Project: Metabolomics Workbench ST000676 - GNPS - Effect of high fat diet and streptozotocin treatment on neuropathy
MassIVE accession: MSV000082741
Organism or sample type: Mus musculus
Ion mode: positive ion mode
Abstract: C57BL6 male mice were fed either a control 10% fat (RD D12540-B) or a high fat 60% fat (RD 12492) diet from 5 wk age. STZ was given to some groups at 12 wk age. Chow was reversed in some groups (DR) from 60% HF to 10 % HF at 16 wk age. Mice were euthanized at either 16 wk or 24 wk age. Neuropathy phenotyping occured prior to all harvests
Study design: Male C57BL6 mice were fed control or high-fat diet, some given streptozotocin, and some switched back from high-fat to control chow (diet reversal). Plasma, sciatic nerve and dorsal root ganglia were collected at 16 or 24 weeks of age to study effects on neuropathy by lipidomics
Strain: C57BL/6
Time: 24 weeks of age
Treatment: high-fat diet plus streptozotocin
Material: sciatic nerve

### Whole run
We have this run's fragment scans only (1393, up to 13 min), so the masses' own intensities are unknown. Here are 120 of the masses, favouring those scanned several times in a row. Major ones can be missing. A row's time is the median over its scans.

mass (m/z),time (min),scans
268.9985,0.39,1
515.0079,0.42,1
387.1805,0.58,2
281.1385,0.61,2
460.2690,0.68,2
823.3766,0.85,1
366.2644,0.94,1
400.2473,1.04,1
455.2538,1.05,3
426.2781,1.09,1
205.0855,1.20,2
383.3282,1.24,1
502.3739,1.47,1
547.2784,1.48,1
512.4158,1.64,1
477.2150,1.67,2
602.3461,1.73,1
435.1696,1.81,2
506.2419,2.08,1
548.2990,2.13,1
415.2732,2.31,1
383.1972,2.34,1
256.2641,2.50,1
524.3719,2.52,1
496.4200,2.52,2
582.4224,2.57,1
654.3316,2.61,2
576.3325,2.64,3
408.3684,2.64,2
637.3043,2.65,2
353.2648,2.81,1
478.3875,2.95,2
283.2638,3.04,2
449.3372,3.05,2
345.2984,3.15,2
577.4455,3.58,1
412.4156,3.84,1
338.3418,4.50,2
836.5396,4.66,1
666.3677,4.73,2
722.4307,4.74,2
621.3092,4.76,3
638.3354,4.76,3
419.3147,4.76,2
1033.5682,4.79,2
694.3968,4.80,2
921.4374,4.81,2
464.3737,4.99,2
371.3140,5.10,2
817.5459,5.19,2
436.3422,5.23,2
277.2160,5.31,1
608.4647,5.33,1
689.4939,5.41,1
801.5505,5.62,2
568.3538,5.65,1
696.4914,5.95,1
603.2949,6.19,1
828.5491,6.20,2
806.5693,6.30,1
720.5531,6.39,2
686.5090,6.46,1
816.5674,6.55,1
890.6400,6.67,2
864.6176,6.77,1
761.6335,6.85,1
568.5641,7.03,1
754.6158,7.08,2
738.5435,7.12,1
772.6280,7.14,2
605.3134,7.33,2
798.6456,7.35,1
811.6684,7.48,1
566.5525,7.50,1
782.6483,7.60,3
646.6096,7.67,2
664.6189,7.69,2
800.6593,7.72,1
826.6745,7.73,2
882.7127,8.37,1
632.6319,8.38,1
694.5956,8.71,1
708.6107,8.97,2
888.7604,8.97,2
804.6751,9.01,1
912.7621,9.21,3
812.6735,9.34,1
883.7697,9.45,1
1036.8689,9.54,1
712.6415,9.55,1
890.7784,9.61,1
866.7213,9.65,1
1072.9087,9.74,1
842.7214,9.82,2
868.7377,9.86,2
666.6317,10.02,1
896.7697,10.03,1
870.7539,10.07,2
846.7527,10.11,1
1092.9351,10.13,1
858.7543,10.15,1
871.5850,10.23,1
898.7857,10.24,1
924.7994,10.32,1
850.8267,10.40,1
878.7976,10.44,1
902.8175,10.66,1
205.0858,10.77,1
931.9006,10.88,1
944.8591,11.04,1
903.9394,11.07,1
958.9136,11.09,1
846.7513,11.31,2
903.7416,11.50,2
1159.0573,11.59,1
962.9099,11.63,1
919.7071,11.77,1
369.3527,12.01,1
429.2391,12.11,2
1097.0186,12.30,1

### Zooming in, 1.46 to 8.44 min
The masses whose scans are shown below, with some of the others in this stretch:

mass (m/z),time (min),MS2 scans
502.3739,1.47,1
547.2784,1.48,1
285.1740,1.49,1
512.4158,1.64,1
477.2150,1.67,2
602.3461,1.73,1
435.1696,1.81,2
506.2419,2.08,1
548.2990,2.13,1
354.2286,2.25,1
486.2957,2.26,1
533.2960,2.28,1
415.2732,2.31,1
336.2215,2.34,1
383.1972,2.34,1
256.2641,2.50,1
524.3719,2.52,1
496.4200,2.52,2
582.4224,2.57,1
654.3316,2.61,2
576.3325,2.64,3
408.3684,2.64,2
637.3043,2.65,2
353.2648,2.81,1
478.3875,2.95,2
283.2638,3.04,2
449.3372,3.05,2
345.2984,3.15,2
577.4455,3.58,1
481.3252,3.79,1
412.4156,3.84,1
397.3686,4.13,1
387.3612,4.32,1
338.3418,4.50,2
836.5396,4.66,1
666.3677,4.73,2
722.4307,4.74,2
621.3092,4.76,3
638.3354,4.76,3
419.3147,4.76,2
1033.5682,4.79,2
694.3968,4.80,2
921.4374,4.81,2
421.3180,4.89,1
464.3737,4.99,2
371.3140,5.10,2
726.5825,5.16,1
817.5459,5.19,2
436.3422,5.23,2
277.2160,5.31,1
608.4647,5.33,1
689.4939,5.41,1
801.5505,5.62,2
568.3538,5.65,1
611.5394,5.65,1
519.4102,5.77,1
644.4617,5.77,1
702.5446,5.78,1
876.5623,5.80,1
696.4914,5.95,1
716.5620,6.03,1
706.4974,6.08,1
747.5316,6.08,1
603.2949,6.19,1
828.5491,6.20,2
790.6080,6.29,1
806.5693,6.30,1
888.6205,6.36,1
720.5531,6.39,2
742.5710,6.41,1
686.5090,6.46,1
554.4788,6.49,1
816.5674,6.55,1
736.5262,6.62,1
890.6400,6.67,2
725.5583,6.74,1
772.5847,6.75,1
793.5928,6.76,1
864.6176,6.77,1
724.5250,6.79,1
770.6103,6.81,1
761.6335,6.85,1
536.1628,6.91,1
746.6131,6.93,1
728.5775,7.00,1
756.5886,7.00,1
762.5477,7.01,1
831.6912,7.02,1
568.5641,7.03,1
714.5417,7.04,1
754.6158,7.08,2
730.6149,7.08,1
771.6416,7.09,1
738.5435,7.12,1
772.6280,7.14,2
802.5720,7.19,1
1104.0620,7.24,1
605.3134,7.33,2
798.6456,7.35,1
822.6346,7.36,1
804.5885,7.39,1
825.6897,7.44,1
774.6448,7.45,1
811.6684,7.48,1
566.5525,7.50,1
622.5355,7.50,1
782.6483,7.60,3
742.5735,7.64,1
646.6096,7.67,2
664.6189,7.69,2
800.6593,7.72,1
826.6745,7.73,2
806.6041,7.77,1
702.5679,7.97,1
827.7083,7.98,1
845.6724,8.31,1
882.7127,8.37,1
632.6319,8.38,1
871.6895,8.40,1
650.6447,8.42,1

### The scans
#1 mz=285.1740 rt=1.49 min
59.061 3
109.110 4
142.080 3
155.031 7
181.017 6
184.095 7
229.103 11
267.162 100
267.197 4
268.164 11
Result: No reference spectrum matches. Candidate ion formulas, none certain: C14H26N2O2P+, score 0.08. Losses from the precursor: H2O to 267.162.

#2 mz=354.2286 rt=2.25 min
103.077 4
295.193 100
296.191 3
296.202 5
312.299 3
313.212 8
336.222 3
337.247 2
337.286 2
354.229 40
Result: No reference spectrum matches. No confident formula.

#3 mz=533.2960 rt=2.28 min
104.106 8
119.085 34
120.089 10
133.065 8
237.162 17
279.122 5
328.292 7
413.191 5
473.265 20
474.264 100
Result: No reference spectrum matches. No confident formula. By mass alone: 119.085 C9H11+, 104.106 C5H14NO+.

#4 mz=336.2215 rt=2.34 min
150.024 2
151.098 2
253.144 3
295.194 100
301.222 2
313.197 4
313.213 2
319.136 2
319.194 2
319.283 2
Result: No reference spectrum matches. Candidate ion formulas, none certain: C16H34NO4S+, score 0.33.

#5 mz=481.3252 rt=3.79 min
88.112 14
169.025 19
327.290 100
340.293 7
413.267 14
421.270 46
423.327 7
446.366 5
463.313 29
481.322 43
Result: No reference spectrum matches. Candidate ion formulas, none certain: C26H45N2O6+, score 0.81. Top candidate: [M+H]+ of C26H44N2O6. Under C26H45N2O6+: assigned product ions: 463.313 C26H43N2O5+, 421.270 C23H37N2O5+, 327.290 C20H39O3+, 169.025 C6H5N2O4+, 88.112 C5H14N+. Losses from the precursor: H2O to 463.313.

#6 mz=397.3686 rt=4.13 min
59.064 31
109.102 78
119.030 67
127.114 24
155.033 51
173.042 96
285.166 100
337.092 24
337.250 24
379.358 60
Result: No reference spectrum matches. No confident formula. Losses from the precursor: H2O to 379.358. By mass alone: 109.102 C8H13+.

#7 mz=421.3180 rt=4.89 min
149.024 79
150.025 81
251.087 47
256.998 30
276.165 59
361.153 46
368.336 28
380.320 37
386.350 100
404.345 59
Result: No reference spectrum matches. No confident formula.

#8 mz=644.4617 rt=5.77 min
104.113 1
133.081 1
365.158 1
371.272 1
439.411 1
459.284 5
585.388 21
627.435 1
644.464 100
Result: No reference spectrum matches. Candidate ion formulas, none certain: C35H67NO7P+, score 0.52. Top candidate: [M+H]+ of C35H66NO7P. Under C35H67NO7P+: fragment formulas: 585.388 C32H58O7P+, 459.284 C24H44O6P+. Losses from the precursor: C3H9N to 585.388.

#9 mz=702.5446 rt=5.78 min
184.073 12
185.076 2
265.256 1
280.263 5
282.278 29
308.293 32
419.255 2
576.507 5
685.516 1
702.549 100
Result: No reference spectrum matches. Candidate ion formulas, none certain: C39H77NO7P+, score 0.47; C46H72NO4+, score 0.29.

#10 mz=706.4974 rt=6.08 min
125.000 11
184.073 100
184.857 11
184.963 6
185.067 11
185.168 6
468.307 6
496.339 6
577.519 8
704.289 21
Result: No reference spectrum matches. Candidate ion formulas, none certain: C37H73NO9P+, score 0.15.

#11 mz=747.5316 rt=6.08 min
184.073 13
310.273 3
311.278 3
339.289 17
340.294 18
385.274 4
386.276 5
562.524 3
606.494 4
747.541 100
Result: Best ion formula, uncertain: C40H77NO9P+. The selected precursor is its M+1 isotope peak.

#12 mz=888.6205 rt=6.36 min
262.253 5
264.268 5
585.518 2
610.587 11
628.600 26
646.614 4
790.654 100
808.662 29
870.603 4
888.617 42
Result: A weak lead: SHexCer 42:3;O2, C48H89NO11S, [M+H]+.
Assigned peaks: 262.253: C18H32N+ | 264.268: C18H34N+ | 628.600: C42H78NO2+ | 790.654: C48H88NO7+ (loss of H2O4S) | 808.662: C48H90NO8+ (loss of SO3) | 888.617: precursor

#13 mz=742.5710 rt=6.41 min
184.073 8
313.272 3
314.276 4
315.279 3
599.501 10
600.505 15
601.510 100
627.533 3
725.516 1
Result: Best ion formula, uncertain: C42H81NO7P+. This scan alone may not settle the call.
Assigned peaks: 184.073: C5H15NO4P+ | 599.501: C39H67O4+

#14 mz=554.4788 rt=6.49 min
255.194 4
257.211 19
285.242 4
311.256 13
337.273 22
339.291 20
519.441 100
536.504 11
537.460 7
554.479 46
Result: Lipid: DG 30:2 (C33H60O5, [M+NH4]+). Only the total of carbons and double bonds is known.
Assigned peaks: 255.194: C15H27O3+ | 257.211: C15H29O3+ | 311.256: C19H35O3+ | 337.273: C21H37O3+ | 519.441: C33H59O4+ (loss of H2O + NH3) | 554.479: precursor

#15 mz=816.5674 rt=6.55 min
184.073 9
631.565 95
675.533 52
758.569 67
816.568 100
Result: Likely the lipid PS 38:2 (C44H82NO10P, [M+H]+).
Assigned peaks: 184.073: C5H15NO4P+ | 631.565: C41H75O4+ | 758.569: C42H81NO8P+ (loss of C2H2O2) | 816.568: precursor

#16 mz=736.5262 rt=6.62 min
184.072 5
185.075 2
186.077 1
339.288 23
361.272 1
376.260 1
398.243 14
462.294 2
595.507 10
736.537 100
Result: Best ion formula, uncertain: C42H75NO7P+. Class: Glycerophospholipids.
Assigned peaks: 184.072: C5H15NO4P+ | 339.288: C21H39O3+ | 361.272: C23H37O3+ | 398.243: C21H37NO4P+ | 462.294: C23H45NO6P+ | 595.507: C40H67O3+

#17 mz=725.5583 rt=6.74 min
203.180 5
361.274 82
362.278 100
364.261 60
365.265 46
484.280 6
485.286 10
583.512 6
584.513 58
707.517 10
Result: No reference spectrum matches. Candidate ion formulas, none certain: C41H78N2O6P+, score 0.24.

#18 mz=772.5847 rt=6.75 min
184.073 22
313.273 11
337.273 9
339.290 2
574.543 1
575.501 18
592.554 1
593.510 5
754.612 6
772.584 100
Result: Best ion formula, uncertain: C43H83NO8P+. This scan alone may not settle the call.
Assigned peaks: 184.073: C5H15NO4P+ | 313.273: C19H37O3+ | 337.273: C21H37O3+ | 339.290: C21H39O3+ | 575.501: C37H67O4+ | 593.510: C37H69O5+ | 772.584: precursor

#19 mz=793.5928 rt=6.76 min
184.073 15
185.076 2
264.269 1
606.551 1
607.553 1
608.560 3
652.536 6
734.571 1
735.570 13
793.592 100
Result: Likely the lipid PC O-38:6 (C46H82NO7P, [M+H]+). The selected precursor is its M+1 isotope peak.

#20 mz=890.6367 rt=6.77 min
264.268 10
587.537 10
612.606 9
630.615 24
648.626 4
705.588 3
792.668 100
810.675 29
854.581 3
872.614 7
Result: A weak lead: SHexCer 42:2;O2, C48H91NO11S, [M+H]+.
Assigned peaks: 264.268: C18H34N+ | 587.537: C39H71O3+ | 630.615: C42H80NO2+ | 792.668: C48H90NO7+ (loss of H2O4S) | 810.675: C48H92NO8+ (loss of SO3)

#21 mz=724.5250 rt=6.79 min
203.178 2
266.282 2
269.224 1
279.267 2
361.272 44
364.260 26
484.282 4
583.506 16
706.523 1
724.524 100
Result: A weak lead: PE O-36:5, C41H74NO7P, [M+H]+.
Assigned peaks: 203.178: C15H23+ | 266.282: C18H36N+ | 361.272: C23H37O3+ | 484.282: C25H43NO6P+ | 583.506: C39H67O3+ | 724.524: precursor

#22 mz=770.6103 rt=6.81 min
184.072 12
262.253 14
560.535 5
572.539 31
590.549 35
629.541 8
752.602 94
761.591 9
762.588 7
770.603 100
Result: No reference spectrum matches. No confident formula. Losses from the precursor: H2O to 752.602, C6H12O6 to 590.549.

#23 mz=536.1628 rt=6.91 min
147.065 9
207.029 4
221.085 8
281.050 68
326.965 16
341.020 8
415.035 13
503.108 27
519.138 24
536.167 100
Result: Reads as siloxane background ion.

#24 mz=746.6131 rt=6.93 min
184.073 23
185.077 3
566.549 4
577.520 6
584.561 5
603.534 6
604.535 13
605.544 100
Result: Composition C42H84NO9+; not identified further. This scan alone may not settle the call.

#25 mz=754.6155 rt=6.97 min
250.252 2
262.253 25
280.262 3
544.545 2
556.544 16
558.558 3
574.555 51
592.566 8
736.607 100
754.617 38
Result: A weak lead: HexCer 38:2;O2, C44H83NO8, [M+H]+.
Assigned peaks: 262.253: C18H32N+ | 556.544: C38H70NO+ | 574.555: C38H72NO2+ | 592.566: C38H74NO3+ | 736.607: C44H82NO7+ (loss of H2O) | 754.617: precursor

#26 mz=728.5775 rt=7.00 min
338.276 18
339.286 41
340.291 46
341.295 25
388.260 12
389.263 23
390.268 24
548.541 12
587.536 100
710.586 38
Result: Best ion formula, uncertain: C43H79NNaO6+. This ion alone may not settle the call.
Assigned peaks: 339.286: C19H40NaO3+ | 389.263: C22H38NaO4+ | 548.541: C36H70NO2+

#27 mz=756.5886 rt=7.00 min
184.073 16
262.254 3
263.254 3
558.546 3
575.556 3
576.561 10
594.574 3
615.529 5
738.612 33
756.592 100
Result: Best ion formula, uncertain: C43H83NO7P+.
Assigned peaks: 184.073: C5H15NO4P+ | 262.254: C18H32N+ | 558.546: C34H72NO4+ | 575.556: C42H71+ | 756.592: precursor

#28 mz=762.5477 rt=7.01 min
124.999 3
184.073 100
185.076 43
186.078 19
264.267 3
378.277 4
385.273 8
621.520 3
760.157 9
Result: Best ion formula, uncertain: C44H77NO7P+. Class: Glycerophospholipids.
Assigned peaks: 184.073: C5H15NO4P+ | 385.273: C25H37O3+

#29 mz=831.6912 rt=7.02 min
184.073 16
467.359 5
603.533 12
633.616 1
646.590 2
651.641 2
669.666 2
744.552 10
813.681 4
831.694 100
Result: Best ion formula, uncertain: C47H96N2O7P+.
Assigned peaks: 184.073: C5H15NO4P+ | 467.359: C23H52N2O5P+ | 646.590: C38H81NO4P+ | 813.681: C47H94N2O6P+ (loss of H2O) | 831.694: precursor

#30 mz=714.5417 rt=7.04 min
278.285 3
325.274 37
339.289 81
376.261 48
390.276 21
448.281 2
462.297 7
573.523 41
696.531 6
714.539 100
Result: Best ion formula, uncertain: C40H77NO7P+.
Assigned peaks: 325.274: C20H37O3+ | 339.289: C21H39O3+ | 462.297: C23H45NO6P+ | 573.523: C38H69O3+ | 696.531: C40H75NO6P+ (loss of H2O) | 714.539: precursor

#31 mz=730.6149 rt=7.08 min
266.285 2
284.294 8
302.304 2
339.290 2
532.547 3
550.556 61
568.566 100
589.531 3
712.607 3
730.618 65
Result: Likely the lipid HexCer 36:0;O2 (C42H83NO8, [M+H]+).
Assigned peaks: 284.294: C18H38NO+ | 550.556: C36H72NO2+ | 568.566: C36H74NO3+ | 730.618: precursor

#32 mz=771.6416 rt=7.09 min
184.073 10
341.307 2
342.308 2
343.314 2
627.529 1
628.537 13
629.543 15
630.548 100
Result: A weak lead: SM 39:2;O2, C44H87N2O6P, [M+H]+.
Assigned peaks: 184.073: C5H15NO4P+

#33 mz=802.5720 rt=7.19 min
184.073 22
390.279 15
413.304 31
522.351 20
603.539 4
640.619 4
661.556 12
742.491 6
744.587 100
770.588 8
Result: Composition C47H81NO7P+; not identified further.

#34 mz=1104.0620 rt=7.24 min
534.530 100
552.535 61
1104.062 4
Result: Best ion formula, uncertain: C70H139N2O6+. This scan alone may not settle the call. Some main peaks are unassigned, so the spectrum may be mixed.

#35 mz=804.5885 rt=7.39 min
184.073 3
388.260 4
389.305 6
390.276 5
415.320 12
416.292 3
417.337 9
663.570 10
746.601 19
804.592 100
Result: Composition C47H83NO7P+; not identified further.
Assigned peaks: 184.073: C5H15NO4P+ | 389.305: C25H41O3+ | 415.320: C27H43O3+ | 417.337: C27H45O3+ | 663.570: C45H75O3+ | 804.592: precursor

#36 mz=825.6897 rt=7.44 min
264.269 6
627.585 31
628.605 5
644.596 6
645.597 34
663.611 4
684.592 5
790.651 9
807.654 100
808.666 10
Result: A weak lead: HexCer 42:3;O2, C48H89NO8, [M+NH4]+. This ion alone may not settle the call.
Assigned peaks: 264.269: C18H34N+ | 628.605: C42H78NO2+ | 644.596: C42H78NO3+ | 790.651: C48H88NO7+ (loss of H2O + NH3) | 807.654: C48H89NO8+• | 808.666: C48H90NO8+ (loss of NH3)

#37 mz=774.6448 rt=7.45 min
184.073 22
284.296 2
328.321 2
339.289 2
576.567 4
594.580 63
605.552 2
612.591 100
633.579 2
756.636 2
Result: Likely the lipid HexCer 38:0;O3 (C44H87NO9, [M+H]+).
Assigned peaks: 594.580: C38H76NO3+ | 612.591: C38H78NO4+

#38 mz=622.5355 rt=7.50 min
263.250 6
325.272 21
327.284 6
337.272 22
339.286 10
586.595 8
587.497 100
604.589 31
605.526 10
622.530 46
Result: Best ion formula, uncertain: C38H72NO5+. This scan alone may not settle the call.

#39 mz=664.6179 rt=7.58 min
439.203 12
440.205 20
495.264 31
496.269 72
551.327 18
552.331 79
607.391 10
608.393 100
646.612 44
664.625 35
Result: Best ion formula, uncertain: C42H82NO4+.

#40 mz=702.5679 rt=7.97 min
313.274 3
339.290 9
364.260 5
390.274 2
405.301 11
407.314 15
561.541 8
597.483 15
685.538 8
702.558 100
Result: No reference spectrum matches. Candidate ion formulas, none certain: C43H76NO6+, score 0.60. Top candidate: [M+NH4]+ of C43H72O6. Under C43H76NO6+: fragments: 685.538 C43H73O6+, 597.483 C39H65O4+, 561.541 C41H69+, 407.314 C25H43O4+, 405.301 C25H41O4+, 339.290 C21H39O3+, 313.274 C19H37O3+. Losses from the precursor: NH3 to 685.538.

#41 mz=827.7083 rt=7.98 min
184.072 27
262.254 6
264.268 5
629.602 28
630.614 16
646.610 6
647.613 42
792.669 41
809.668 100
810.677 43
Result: A weak lead: HexCer 42:2;O2, C48H91NO8, [M+NH4]+. This ion alone may not settle the call.
Assigned peaks: 262.254: C18H32N+ | 264.268: C18H34N+ | 629.602: C39H81O5+ | 630.614: C42H80NO2+ | 646.610: C42H80NO3+ | 647.613: C46H79O+ | 792.669: C48H90NO7+ (loss of H2O + NH3) | 809.668: C48H91NO8+• | 810.677: C48H92NO8+ (loss of NH3)

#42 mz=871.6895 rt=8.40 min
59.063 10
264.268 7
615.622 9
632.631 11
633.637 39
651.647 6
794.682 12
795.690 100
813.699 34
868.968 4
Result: Best ion formula, uncertain: C49H96N2O8P+. This ion alone may not settle the call.

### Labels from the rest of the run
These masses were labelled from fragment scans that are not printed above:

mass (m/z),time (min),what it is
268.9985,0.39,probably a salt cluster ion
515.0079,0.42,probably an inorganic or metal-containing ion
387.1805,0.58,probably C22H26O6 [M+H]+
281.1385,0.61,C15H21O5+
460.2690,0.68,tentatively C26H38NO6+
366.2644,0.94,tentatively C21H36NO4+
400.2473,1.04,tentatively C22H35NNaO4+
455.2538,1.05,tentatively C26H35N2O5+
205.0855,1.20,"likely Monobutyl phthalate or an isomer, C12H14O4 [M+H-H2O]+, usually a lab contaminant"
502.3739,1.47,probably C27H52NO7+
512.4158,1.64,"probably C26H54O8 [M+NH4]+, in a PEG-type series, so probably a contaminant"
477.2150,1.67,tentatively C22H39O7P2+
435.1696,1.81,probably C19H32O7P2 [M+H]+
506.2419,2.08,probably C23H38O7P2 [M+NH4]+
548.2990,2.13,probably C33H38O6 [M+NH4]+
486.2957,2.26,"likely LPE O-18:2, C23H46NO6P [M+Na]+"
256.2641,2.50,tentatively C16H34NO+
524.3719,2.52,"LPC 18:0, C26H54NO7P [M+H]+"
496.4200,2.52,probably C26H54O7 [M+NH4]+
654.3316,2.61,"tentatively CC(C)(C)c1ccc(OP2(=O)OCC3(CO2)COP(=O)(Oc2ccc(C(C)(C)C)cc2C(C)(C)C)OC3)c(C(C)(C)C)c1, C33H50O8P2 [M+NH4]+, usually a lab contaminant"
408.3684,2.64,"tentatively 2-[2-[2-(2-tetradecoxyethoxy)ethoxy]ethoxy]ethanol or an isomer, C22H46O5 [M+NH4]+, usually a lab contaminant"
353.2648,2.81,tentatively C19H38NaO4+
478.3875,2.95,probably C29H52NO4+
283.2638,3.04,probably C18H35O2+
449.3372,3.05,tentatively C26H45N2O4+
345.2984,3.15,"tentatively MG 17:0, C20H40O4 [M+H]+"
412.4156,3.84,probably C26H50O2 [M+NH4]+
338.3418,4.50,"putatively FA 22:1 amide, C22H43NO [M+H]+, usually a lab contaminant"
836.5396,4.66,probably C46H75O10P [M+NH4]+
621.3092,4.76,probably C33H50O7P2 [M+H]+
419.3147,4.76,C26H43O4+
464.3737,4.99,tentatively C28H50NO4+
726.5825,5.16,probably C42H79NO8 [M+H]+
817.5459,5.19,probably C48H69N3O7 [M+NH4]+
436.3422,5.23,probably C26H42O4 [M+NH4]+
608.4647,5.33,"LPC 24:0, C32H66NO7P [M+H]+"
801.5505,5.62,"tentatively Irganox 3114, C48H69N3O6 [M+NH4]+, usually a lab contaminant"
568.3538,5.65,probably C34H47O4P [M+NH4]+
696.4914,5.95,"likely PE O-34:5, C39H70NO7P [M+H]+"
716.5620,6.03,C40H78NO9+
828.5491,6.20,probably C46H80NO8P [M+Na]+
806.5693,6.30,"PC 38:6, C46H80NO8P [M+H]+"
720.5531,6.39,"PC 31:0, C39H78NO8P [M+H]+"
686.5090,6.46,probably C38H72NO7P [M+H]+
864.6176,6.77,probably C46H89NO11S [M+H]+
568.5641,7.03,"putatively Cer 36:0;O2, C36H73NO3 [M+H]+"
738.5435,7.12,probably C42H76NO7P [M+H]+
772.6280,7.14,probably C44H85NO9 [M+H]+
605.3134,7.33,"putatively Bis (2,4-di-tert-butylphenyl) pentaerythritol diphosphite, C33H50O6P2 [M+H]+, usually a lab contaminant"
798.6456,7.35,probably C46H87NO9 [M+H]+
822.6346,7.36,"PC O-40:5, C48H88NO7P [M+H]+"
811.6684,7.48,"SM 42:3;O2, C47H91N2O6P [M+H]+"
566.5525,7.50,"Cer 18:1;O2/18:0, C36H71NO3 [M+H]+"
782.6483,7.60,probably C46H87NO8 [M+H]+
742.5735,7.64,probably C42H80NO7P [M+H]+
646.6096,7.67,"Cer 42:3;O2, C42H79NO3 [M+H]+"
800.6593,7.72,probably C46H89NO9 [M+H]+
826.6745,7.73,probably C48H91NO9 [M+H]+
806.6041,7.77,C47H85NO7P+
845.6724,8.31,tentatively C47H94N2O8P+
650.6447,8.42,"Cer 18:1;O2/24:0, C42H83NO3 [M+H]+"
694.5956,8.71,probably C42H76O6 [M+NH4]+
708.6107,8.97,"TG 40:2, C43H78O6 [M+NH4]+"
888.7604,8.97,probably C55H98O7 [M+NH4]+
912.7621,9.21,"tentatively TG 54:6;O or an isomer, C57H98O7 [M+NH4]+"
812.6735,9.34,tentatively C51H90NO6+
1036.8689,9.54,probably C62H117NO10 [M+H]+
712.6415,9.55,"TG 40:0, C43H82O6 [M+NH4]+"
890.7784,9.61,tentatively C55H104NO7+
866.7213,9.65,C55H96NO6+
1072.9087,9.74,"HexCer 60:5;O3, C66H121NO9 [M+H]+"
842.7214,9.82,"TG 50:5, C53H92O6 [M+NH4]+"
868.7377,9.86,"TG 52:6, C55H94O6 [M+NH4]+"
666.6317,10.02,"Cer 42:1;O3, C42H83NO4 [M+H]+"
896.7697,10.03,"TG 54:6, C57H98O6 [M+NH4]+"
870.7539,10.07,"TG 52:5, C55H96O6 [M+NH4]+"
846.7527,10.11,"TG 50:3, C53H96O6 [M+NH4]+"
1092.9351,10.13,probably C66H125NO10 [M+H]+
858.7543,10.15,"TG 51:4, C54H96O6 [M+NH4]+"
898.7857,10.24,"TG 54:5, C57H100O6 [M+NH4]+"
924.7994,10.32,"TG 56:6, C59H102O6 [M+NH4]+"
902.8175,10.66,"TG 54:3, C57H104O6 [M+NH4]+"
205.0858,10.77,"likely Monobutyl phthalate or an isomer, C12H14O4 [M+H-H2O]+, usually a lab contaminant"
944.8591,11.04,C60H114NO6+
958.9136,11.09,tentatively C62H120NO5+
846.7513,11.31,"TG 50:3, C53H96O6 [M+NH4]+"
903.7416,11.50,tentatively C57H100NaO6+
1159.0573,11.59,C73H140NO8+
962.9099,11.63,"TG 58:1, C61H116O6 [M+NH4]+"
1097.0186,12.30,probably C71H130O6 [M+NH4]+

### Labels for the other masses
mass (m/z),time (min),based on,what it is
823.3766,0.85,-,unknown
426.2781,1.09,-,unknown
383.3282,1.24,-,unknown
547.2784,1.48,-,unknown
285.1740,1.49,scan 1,unknown
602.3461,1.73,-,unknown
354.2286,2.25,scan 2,unknown
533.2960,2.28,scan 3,unknown
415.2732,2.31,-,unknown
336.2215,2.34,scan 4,unknown
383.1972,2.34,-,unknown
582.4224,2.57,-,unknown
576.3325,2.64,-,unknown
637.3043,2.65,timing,"probably [M+H]+ of the molecule that gives 654.3316 (C33H50O8P2), usually a lab contaminant"
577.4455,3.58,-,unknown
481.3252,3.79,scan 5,unknown
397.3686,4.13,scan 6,unknown
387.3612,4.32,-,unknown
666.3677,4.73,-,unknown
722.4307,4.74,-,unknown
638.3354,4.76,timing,probably [M+NH4]+ of the molecule that gives 621.3092 (C33H50O7P2)
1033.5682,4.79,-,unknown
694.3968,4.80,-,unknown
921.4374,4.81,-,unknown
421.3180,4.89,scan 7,unknown
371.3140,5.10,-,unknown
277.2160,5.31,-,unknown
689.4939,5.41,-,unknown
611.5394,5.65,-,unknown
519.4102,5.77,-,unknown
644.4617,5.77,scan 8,unknown
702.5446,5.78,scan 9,unknown
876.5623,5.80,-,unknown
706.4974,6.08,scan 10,unknown
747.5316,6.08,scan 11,perhaps an isotope peak of C40H77NO9P+
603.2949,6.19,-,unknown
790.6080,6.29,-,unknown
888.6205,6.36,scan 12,"tentatively SHexCer 42:3;O2, C48H89NO11S [M+H]+"
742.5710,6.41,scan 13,tentatively C42H81NO7P+
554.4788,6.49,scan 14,"DG 30:2, C33H60O5 [M+NH4]+"
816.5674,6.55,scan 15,"likely PS 38:2, C44H82NO10P [M+H]+"
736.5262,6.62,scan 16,tentatively C42H75NO7P+
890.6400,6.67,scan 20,"tentatively SHexCer 42:2;O2, C48H91NO11S [M+H]+"
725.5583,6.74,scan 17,unknown
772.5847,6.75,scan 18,tentatively C43H83NO8P+
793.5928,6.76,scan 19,perhaps an isotope peak of C46H83NO7P+
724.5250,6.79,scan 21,"tentatively PE O-36:5, C41H74NO7P [M+H]+"
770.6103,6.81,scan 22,unknown
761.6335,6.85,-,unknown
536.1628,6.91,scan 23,probably a siloxane background ion
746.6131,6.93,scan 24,probably C42H84NO9+
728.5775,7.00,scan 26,tentatively C43H79NNaO6+
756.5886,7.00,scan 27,tentatively C43H83NO7P+
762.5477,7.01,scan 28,tentatively C44H77NO7P+
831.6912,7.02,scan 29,tentatively C47H96N2O7P+
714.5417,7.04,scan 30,tentatively C40H77NO7P+
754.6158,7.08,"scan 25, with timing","tentatively HexCer 38:2;O2, C44H83NO8 [M+H]+, though it may just be [M+H-H2O]+ of the molecule that gives 772.6280 (C44H85NO9)"
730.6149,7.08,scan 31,"likely HexCer 36:0;O2, C42H83NO8 [M+H]+"
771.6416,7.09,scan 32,"tentatively SM 39:2;O2, C44H87N2O6P [M+H]+"
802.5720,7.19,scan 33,probably C47H81NO7P+
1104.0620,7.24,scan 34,tentatively C70H139N2O6+ (the spectrum may be mixed)
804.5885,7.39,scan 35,C47H83NO7P+
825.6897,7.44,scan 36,"tentatively HexCer 42:3;O2, C48H89NO8 [M+NH4]+"
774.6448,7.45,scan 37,"likely HexCer 38:0;O3, C44H87NO9 [M+H]+"
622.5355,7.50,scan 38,tentatively C38H72NO5+
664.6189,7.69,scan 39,tentatively C42H82NO4+
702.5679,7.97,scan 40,unknown
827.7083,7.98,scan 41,"tentatively HexCer 42:2;O2, C48H91NO8 [M+NH4]+"
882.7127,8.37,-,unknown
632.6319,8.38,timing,probably [M+H-H2O]+ of the molecule that gives 650.6447 (Cer 18:1;O2/24:0)
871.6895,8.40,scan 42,tentatively C49H96N2O8P+
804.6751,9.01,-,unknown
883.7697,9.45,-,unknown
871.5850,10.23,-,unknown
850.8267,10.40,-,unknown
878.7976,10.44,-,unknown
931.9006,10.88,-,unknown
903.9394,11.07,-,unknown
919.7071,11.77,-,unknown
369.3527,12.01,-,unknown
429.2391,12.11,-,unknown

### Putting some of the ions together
- At 2.61 min, 2 masses probably come from one molecule, tentatively CC(C)(C)c1ccc(OP2(=O)OCC3(CO2)COP(=O)(Oc2ccc(C(C)(C)C)cc2C(C)(C)C)OC3)c(C(C)(C)C)c1 (C33H50O8P2), usually a lab contaminant: 654.3316 [M+NH4]+ and 637.3043 [M+H]+.
- At 4.76 min, 2 masses probably come from one molecule, C33H50O7P2: 621.3092 [M+H]+ and 638.3354 [M+NH4]+.
- At 8.42 min, 2 masses probably come from one molecule, Cer 18:1;O2/24:0 (C42H83NO3): 650.6447 [M+H]+ and 632.6319 [M+H-H2O]+.